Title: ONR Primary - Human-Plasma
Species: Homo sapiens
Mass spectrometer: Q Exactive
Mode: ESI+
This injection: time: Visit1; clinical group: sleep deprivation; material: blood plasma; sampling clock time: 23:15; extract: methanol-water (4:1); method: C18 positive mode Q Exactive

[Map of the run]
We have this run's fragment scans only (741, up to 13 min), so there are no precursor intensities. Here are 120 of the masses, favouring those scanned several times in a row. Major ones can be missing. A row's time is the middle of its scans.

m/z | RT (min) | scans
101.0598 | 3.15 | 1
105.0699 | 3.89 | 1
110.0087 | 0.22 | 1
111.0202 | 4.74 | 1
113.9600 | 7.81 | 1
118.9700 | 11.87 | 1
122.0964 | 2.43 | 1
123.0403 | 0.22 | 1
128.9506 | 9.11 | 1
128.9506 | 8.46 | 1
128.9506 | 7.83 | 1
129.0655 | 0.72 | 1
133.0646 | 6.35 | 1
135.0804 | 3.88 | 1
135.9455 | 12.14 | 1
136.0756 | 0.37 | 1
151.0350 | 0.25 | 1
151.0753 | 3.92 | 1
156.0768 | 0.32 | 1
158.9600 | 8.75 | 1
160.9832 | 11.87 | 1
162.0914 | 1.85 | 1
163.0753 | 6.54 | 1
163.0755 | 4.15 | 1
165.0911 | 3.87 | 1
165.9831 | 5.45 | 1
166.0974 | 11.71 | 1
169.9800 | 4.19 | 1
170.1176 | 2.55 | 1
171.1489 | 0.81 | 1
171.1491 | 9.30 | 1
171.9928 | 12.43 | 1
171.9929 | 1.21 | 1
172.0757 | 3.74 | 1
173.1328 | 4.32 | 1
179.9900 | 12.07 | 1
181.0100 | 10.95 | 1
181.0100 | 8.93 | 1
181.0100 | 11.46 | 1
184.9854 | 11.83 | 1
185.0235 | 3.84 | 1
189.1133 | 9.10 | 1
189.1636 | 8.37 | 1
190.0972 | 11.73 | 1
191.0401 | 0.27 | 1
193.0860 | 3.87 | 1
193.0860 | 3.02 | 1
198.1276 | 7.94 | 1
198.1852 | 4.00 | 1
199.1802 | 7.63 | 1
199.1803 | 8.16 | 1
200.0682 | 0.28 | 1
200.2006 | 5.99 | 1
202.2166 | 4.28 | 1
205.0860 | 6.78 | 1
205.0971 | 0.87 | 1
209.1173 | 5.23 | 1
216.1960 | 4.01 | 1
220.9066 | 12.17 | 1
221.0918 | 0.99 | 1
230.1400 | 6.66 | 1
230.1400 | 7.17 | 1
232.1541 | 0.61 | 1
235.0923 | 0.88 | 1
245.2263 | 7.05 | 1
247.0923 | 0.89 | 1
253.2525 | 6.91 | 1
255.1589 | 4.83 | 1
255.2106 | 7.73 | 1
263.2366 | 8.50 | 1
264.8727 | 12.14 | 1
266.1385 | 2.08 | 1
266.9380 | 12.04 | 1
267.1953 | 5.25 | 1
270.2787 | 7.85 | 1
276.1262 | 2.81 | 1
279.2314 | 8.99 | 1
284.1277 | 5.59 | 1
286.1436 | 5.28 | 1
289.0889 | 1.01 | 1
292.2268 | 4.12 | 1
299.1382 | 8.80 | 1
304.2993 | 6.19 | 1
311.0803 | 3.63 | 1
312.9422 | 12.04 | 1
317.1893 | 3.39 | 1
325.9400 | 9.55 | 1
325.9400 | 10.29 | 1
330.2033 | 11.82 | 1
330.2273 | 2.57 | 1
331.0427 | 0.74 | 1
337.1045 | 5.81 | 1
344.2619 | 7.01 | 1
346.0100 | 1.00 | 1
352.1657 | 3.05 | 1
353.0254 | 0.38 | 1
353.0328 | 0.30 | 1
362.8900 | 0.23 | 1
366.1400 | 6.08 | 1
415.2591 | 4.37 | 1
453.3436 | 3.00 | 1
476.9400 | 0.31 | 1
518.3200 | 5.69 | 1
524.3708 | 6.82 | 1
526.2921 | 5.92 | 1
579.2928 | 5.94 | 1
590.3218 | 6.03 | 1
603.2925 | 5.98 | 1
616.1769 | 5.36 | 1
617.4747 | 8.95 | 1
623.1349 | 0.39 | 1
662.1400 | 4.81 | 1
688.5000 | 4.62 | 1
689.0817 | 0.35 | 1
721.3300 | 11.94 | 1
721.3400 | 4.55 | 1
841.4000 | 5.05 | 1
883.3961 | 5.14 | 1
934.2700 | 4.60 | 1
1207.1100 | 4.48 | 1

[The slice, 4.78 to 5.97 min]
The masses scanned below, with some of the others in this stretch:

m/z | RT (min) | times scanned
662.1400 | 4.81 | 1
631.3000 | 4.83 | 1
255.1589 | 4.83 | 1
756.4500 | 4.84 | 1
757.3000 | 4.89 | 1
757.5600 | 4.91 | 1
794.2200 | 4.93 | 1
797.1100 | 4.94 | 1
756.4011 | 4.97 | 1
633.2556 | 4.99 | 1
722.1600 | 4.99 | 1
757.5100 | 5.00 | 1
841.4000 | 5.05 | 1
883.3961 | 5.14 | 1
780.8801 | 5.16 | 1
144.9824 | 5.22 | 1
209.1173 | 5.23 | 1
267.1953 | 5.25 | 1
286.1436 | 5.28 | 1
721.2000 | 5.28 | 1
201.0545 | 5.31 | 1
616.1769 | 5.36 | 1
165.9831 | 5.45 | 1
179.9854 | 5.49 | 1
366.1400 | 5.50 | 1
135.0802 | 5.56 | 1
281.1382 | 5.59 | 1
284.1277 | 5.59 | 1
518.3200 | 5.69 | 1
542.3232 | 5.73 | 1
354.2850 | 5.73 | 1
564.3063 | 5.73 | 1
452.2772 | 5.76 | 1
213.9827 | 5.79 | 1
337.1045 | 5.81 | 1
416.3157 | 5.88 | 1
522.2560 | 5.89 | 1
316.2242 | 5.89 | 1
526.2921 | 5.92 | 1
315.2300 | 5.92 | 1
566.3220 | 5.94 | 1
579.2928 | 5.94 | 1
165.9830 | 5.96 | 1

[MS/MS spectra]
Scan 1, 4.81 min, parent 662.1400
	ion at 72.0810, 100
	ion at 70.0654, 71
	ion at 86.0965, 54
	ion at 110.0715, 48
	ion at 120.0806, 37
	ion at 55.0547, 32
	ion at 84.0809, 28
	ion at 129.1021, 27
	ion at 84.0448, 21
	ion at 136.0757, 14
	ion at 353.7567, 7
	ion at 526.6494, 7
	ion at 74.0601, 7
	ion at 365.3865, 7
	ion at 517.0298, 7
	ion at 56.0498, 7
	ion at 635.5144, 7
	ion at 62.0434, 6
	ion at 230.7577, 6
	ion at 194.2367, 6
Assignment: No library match. Formula: undetermined. Low-mass fragments fit 136.0757 C8H10NO+, 129.1021 C6H13N2O+, 120.0806 C8H10N+, 110.0715 C5H8N3+, 86.0965 C5H12N+, 84.0809 C5H10N+, 84.0448 C4H6NO+, 74.0601 C3H8NO+, 72.0810 C4H10N+, 70.0654 C4H8N+, 56.0498 C3H6N+, 55.0547 C4H7+.

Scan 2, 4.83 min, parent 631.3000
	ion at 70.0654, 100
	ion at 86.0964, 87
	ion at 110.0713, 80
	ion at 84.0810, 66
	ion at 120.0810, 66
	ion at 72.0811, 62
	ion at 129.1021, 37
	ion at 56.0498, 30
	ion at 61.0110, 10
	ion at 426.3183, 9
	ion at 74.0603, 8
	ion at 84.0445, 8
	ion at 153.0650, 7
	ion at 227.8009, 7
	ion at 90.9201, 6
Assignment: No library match. Formula: undetermined. Low-mass fragments fit 129.1021 C6H13N2O+, 120.0810 C8H10N+, 110.0713 C5H8N3+, 86.0964 C5H12N+, 84.0810 C5H10N+, 84.0445 C4H6NO+, 74.0603 C3H8NO+, 72.0811 C4H10N+, 70.0654 C4H8N+, 56.0498 C3H6N+.

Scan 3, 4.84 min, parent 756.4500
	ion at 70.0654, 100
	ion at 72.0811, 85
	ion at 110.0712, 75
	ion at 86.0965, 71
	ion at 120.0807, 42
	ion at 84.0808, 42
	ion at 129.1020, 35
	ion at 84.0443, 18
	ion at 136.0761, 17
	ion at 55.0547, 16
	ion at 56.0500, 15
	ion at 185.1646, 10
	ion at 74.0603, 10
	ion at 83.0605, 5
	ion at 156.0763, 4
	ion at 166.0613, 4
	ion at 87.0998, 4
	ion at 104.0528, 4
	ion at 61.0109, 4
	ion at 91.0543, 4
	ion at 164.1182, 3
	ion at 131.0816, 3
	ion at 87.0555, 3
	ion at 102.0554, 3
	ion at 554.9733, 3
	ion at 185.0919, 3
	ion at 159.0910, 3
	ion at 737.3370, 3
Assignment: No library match. Formula: undetermined. Low-mass fragments fit 136.0761 C8H10NO+, 129.1020 C6H13N2O+, 120.0807 C8H10N+, 110.0712 C5H8N3+, 86.0965 C5H12N+, 84.0808 C5H10N+, 84.0443 C4H6NO+, 74.0603 C3H8NO+, 72.0811 C4H10N+, 70.0654 C4H8N+, 56.0500 C3H6N+, 55.0547 C4H7+.

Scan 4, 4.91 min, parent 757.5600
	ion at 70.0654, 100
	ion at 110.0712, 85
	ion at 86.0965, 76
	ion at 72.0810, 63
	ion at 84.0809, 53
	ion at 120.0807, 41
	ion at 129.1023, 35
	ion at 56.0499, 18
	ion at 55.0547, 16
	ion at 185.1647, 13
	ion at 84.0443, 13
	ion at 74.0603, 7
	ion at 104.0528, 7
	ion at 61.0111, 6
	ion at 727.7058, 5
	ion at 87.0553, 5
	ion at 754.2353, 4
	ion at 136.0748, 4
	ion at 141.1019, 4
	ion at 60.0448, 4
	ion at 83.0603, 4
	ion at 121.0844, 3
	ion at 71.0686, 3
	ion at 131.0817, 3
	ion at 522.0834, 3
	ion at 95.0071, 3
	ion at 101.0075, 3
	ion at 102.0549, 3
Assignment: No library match. Formula: undetermined. Low-mass fragments fit 129.1023 C6H13N2O+, 120.0807 C8H10N+, 110.0712 C5H8N3+, 86.0965 C5H12N+, 84.0809 C5H10N+, 84.0443 C4H6NO+, 74.0603 C3H8NO+, 72.0810 C4H10N+, 70.0654 C4H8N+, 56.0499 C3H6N+, 55.0547 C4H7+.

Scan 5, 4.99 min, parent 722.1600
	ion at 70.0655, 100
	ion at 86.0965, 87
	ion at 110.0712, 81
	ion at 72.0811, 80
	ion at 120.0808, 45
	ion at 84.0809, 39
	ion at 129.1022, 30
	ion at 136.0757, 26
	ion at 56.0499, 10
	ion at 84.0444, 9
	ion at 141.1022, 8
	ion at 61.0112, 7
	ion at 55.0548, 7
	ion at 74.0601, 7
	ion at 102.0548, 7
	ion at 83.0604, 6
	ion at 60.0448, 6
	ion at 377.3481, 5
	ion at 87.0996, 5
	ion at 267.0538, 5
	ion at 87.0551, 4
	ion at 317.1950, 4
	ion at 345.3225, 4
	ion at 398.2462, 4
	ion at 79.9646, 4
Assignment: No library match. Formula: undetermined. Low-mass fragments fit 141.1022 C7H13N2O+, 136.0757 C8H10NO+, 129.1022 C6H13N2O+, 120.0808 C8H10N+, 110.0712 C5H8N3+, 102.0548 C4H8NO2+, 86.0965 C5H12N+, 84.0809 C5H10N+, 84.0444 C4H6NO+, 83.0604 C4H7N2+, 74.0601 C3H8NO+, 72.0811 C4H10N+, 70.0655 C4H8N+, 60.0448 C2H6NO+, 56.0499 C3H6N+, 55.0548 C4H7+.

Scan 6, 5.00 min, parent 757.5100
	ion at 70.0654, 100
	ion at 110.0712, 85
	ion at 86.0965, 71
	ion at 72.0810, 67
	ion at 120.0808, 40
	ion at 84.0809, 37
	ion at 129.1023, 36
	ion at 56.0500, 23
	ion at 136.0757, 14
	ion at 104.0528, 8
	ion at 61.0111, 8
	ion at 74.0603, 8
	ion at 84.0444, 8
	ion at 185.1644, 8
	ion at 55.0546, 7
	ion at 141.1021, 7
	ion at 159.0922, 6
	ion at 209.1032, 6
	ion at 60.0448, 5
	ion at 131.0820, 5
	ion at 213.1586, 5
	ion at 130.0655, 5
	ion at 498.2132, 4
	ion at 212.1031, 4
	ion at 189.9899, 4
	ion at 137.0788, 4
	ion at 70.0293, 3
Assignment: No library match. Formula: undetermined. Low-mass fragments fit 141.1021 C7H13N2O+, 136.0757 C8H10NO+, 129.1023 C6H13N2O+, 120.0808 C8H10N+, 110.0712 C5H8N3+, 86.0965 C5H12N+, 84.0809 C5H10N+, 84.0444 C4H6NO+, 74.0603 C3H8NO+, 72.0810 C4H10N+, 70.0654 C4H8N+, 60.0448 C2H6NO+, 56.0500 C3H6N+, 55.0546 C4H7+.

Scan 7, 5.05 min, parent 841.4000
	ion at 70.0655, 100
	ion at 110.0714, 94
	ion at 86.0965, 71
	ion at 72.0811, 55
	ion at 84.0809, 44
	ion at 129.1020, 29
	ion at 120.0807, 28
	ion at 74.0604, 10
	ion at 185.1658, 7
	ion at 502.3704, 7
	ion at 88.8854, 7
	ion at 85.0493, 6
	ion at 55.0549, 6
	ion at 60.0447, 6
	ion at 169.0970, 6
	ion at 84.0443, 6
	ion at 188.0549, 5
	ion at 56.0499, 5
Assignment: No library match. Formula: undetermined. Low-mass fragments fit 169.0970 C8H13N2O2+, 129.1020 C6H13N2O+, 120.0807 C8H10N+, 110.0714 C5H8N3+, 86.0965 C5H12N+, 84.0809 C5H10N+, 84.0443 C4H6NO+, 74.0604 C3H8NO+, 72.0811 C4H10N+, 70.0655 C4H8N+, 60.0447 C2H6NO+, 56.0499 C3H6N+.

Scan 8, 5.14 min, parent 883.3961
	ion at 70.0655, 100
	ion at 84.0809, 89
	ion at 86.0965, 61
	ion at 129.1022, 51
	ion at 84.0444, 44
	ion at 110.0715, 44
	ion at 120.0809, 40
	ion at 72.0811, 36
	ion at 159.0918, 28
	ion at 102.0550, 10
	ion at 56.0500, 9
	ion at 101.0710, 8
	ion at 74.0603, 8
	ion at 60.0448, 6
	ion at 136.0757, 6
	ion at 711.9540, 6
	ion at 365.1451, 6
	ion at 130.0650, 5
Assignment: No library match. Formula: undetermined. Low-mass fragments fit 159.0918 C10H11N2+, 136.0757 C8H10NO+, 129.1022 C6H13N2O+, 120.0809 C8H10N+, 110.0715 C5H8N3+, 102.0550 C4H8NO2+, 101.0710 C4H9N2O+, 86.0965 C5H12N+, 84.0809 C5H10N+, 84.0444 C4H6NO+, 74.0603 C3H8NO+, 72.0811 C4H10N+, 70.0655 C4H8N+, 60.0448 C2H6NO+, 56.0500 C3H6N+.

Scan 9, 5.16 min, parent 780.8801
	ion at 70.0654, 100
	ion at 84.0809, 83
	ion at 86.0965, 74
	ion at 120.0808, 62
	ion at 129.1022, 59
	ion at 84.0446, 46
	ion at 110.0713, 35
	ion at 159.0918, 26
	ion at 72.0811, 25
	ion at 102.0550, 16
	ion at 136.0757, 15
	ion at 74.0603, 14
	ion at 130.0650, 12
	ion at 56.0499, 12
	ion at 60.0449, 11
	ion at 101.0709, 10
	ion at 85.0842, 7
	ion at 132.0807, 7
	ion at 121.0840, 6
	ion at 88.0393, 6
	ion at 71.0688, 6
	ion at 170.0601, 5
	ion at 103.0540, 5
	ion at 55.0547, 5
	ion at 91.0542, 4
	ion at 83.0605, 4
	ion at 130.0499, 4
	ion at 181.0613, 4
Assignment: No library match. Formula: undetermined. Low-mass fragments fit 159.0918 C10H11N2+, 136.0757 C8H10NO+, 132.0807 C9H10N+, 130.0650 C9H8N+, 129.1022 C6H13N2O+, 120.0808 C8H10N+, 110.0713 C5H8N3+, 102.0550 C4H8NO2+, 101.0709 C4H9N2O+, 88.0393 C3H6NO2+, 86.0965 C5H12N+, 84.0809 C5H10N+, 84.0446 C4H6NO+, 74.0603 C3H8NO+, 72.0811 C4H10N+, 70.0654 C4H8N+, 60.0449 C2H6NO+, 56.0499 C3H6N+.

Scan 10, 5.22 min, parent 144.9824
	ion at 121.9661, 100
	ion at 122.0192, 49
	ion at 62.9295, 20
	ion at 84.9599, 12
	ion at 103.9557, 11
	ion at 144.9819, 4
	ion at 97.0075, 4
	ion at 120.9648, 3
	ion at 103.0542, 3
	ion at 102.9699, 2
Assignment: Reads as inorganic or metal-containing ion. Confidence 0.80.

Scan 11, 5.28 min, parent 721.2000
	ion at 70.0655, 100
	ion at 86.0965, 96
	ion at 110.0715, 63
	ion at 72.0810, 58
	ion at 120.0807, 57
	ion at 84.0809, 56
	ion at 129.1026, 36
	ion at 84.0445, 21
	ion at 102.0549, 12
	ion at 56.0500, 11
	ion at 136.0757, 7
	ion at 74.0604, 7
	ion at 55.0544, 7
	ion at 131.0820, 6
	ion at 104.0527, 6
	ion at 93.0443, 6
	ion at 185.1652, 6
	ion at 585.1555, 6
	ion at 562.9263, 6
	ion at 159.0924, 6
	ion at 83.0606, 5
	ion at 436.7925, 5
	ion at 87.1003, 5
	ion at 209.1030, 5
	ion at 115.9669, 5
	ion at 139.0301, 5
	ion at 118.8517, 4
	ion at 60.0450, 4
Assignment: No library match. Formula: undetermined. Low-mass fragments fit 136.0757 C8H10NO+, 131.0820 C5H11N2O2+, 129.1026 C6H13N2O+, 120.0807 C8H10N+, 110.0715 C5H8N3+, 102.0549 C4H8NO2+, 93.0443 C5H5N2+, 86.0965 C5H12N+, 84.0809 C5H10N+, 84.0445 C4H6NO+, 83.0606 C4H7N2+, 74.0604 C3H8NO+, 72.0810 C4H10N+, 70.0655 C4H8N+, 56.0500 C3H6N+, 55.0544 C4H7+.

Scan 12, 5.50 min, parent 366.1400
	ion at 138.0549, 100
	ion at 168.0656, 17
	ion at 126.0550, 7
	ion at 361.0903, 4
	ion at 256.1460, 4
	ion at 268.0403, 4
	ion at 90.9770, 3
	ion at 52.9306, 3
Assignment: [M+H-H2O]+ of C14H25NO11; a weak lead is Gal.beta.1-4GlcNAc, CC(=O)NC1C(O)OC(CO)C(OC2OC(CO)C(O)C(O)C2O)C1O or something close to it. Confidence 0.64. Class: Organooxygen compounds.
Peak assignments:
168.0656: C8H10NO3+
138.0549: C7H8NO2+
126.0550: C6H8NO2+

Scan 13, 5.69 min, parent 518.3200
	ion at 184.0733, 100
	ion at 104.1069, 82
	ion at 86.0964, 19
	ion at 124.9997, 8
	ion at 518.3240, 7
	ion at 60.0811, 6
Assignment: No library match. Candidate ion formulas, none certain: C24H50NNaO7P+, score 0.61. If right, neutral C24H50NO7P, [M+Na]+. If C24H50NNaO7P+: fragment formulas: 104.1069 C5H14NO+, 86.0964 C5H12N+, 60.0811 C3H10N+.

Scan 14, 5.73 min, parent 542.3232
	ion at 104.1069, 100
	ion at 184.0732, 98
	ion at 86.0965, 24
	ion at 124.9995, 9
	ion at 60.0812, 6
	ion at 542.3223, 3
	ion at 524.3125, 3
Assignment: lysophosphatidylcholine; LPC 20:5; C28H48NO7P; [M+H]+.
Peak assignments:
542.3223: C28H49NO7P+ precursor
184.0732: C5H15NO4P+
124.9995: C2H6O4P+
104.1069: C5H14NO+
86.0965: C5H12N+
60.0812: C3H10N+

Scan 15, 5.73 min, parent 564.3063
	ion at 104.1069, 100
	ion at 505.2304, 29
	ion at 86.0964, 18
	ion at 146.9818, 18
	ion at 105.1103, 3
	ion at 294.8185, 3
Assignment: Elutes with scan 14, and together they fit one molecule, C28H48NO7P, as [M+H]+ there and [M+Na]+ here. Tentatively the lipid LPC 20:5 (C28H48NO7P, [M+Na]+). Confidence 0.51.
Peak assignments:
505.2304: C25H39NaO7P+ (C3H9N lost)
146.9818: C2H5NaO4P+
104.1069: C5H14NO+
86.0964: C5H12N+

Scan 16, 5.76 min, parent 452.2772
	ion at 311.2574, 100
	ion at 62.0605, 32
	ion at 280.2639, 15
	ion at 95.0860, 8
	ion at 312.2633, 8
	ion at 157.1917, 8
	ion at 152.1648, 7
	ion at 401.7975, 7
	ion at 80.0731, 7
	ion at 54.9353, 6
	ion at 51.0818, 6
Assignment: Fragments are those of a lysophosphatidylethanolamine. Mass fits LPE 16:1, C21H42NO7P, as [M+H]+.
Peak assignments:
311.2574: C19H35O3+
280.2639: C18H34NO+
95.0860: C7H11+
62.0605: C2H8NO+

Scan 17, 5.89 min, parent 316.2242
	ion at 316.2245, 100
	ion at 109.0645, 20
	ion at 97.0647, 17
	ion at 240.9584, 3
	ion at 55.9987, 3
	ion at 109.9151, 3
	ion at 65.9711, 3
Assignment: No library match. Formula: undetermined. Low-mass fragments fit 109.0645 C7H9O+, 97.0647 C6H9O+.

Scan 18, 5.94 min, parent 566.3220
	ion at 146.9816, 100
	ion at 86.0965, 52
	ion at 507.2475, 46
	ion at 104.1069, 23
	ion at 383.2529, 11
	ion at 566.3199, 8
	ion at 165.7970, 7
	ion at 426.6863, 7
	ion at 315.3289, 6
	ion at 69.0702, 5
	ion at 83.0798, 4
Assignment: C28H50NNaO7P+; most likely C28H50NO7P as [M+Na]+. No structure assigned. Confidence 0.98. Class: Glycerophospholipids.
Peak assignments:
566.3199: C28H50NNaO7P+ precursor
507.2475: C25H41NaO7P+ (C3H9N lost)
146.9816: C2H5NaO4P+
104.1069: C5H14NO+
86.0965: C5H12N+
69.0702: C5H9+

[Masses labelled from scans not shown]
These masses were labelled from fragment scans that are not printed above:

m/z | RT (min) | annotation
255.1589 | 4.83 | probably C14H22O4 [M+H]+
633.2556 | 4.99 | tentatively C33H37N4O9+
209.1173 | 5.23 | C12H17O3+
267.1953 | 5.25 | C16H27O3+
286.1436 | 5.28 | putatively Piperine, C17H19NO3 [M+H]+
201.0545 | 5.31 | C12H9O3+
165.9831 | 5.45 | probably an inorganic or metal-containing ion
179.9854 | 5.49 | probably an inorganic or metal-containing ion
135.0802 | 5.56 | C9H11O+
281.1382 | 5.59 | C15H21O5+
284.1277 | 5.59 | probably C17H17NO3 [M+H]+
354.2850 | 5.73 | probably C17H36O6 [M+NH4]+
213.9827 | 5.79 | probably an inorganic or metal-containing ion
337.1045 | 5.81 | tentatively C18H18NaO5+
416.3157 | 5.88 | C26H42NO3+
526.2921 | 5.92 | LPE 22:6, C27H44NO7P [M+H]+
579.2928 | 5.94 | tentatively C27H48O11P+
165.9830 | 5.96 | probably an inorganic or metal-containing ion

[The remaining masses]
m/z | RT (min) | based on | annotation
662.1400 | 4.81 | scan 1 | no label
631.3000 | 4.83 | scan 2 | no label
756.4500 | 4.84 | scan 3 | no label
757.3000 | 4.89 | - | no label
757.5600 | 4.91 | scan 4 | no label
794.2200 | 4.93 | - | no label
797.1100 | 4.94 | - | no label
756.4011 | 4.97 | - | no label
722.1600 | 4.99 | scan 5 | no label
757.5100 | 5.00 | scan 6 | no label
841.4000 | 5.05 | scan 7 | no label
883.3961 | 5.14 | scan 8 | no label
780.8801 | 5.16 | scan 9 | no label
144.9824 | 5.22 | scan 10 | probably an inorganic or metal-containing ion
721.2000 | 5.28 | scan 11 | no label
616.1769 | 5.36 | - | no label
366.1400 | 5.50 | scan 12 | tentatively Gal.beta.1-4GlcNAc or an isomer, C14H25NO11 [M+H-H2O]+
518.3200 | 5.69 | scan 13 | no label
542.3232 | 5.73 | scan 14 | LPC 20:5, C28H48NO7P [M+H]+
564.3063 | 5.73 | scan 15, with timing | probably [M+Na]+ of the molecule that gives 542.3232 (LPC 20:5)
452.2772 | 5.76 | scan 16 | LPE 16:1, C21H42NO7P [M+H]+
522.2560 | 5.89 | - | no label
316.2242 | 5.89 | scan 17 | no label
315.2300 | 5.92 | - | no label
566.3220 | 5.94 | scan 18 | probably C28H50NO7P [M+Na]+

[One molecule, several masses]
- At 5.73 min, 2 masses probably come from one molecule, LPC 20:5 (C28H48NO7P): 542.3232 [M+H]+ and 564.3063 [M+Na]+.